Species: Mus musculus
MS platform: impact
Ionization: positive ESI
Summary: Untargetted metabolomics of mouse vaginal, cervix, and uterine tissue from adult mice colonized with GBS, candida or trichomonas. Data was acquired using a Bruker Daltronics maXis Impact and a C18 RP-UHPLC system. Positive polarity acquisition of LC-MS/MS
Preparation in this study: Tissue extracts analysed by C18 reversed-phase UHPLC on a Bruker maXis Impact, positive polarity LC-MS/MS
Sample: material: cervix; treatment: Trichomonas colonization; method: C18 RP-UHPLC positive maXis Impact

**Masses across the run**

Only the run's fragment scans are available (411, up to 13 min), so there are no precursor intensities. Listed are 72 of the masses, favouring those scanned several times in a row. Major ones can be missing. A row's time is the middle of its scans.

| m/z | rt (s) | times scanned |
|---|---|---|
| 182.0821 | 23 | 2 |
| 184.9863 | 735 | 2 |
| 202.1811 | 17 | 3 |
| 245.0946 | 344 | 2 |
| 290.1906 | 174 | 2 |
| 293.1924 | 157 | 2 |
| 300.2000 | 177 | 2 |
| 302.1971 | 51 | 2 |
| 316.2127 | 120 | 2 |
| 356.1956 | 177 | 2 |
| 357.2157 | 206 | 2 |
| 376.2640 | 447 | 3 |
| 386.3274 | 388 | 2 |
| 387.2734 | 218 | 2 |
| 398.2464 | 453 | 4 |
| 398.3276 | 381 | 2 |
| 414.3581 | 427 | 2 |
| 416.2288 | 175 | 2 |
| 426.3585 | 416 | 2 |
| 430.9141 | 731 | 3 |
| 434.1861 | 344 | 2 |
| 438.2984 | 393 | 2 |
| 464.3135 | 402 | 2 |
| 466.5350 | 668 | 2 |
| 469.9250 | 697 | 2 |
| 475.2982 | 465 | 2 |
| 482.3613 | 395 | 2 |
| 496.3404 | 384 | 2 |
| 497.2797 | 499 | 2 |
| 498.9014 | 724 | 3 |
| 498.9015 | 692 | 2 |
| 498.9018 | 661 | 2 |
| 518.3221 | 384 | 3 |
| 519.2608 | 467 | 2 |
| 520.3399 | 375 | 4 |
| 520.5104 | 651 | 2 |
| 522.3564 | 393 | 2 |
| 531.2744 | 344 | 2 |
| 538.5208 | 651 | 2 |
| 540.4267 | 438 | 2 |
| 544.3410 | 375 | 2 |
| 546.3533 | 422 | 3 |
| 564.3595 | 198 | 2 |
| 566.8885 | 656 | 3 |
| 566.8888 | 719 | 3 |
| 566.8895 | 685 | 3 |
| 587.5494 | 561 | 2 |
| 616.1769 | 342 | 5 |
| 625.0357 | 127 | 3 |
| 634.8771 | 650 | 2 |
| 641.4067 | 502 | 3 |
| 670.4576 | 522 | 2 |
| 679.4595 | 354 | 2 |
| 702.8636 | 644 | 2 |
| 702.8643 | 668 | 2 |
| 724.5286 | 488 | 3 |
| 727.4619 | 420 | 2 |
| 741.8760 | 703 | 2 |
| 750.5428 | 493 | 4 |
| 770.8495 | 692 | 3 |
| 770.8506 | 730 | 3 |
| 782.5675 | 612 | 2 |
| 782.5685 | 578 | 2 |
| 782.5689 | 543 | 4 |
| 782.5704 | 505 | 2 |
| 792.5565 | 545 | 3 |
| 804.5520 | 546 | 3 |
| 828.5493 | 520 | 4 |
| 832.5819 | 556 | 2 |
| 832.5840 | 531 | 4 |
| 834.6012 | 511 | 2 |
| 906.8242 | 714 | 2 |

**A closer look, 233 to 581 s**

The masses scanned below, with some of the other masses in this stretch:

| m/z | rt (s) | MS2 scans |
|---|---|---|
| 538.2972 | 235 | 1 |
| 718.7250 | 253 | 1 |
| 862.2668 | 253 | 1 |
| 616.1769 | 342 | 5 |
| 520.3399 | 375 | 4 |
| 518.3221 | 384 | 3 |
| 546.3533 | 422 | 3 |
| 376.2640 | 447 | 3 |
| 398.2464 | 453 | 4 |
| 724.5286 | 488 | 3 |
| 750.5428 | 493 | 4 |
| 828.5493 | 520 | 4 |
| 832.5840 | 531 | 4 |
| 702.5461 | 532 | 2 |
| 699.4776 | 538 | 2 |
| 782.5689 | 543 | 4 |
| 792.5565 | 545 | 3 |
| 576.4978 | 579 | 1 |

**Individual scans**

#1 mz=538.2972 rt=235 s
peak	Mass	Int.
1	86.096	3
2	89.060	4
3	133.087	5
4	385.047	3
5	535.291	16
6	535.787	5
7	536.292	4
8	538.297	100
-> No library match. No confident formula. By mass alone: 133.087 C6H13O3+, 89.060 C4H9O2+, 86.096 C5H12N+.

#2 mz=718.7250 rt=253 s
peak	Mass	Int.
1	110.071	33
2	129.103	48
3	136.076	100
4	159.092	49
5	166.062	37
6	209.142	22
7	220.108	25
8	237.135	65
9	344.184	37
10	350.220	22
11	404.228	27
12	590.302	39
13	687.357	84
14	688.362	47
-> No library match. No confident formula. By mass alone: 159.092 C10H11N2+.

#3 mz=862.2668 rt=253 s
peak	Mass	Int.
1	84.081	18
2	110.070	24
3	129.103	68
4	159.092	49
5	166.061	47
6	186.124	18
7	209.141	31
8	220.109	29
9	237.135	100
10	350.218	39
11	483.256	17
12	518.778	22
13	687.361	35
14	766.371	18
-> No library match. No confident formula. By mass alone: 159.092 C10H11N2+, 84.081 C5H10N+.

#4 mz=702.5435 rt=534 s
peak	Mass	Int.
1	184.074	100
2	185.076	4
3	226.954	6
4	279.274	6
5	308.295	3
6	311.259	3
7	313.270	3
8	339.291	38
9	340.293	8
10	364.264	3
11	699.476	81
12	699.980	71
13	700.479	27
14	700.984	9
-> The ion is C39H77NO7P+. Much of the strong signal is not assigned to this ion.

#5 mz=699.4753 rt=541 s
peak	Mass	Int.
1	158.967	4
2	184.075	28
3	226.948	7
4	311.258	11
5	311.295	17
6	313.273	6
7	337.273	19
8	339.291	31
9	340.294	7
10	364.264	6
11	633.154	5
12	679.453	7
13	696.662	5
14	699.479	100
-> Best ion formula, uncertain: C37H68N2O8P+.
Annotated peaks: 699.479 C37H68N2O8P+ precursor; 339.291 C21H39O3+; 337.273 C16H37N2O5+; 313.273 C19H37O3+; 311.295 C20H39O2+; 311.258 C19H35O3+; 184.075 C5H15NO4P+

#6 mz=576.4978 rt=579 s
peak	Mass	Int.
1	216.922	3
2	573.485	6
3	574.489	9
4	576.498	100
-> The ion is C34H67NNaO4+. This ion alone may not settle the call.

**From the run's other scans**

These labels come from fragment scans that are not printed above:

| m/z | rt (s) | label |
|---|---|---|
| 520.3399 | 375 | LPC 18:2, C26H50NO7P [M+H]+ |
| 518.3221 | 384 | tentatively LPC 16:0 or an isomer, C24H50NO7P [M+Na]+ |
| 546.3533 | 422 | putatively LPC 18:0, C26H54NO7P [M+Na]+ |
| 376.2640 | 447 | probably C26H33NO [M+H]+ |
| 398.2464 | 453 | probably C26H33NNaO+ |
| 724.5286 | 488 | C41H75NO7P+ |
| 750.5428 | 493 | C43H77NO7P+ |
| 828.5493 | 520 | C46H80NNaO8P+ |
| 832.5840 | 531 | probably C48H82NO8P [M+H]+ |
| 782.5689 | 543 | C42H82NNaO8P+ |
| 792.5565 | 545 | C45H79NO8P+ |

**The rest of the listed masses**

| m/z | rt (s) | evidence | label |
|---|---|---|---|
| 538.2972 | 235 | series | probably a PEG-type polymer or detergent, in a series with steps of C2H4O |
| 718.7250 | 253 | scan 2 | unlabelled |
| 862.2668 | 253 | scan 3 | unlabelled |
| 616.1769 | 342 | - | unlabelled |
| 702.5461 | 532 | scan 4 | probably C39H77NO7P+ (the spectrum may be mixed) |
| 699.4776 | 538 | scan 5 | tentatively C37H68N2O8P+ |
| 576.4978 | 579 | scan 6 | probably C34H67NNaO4+ |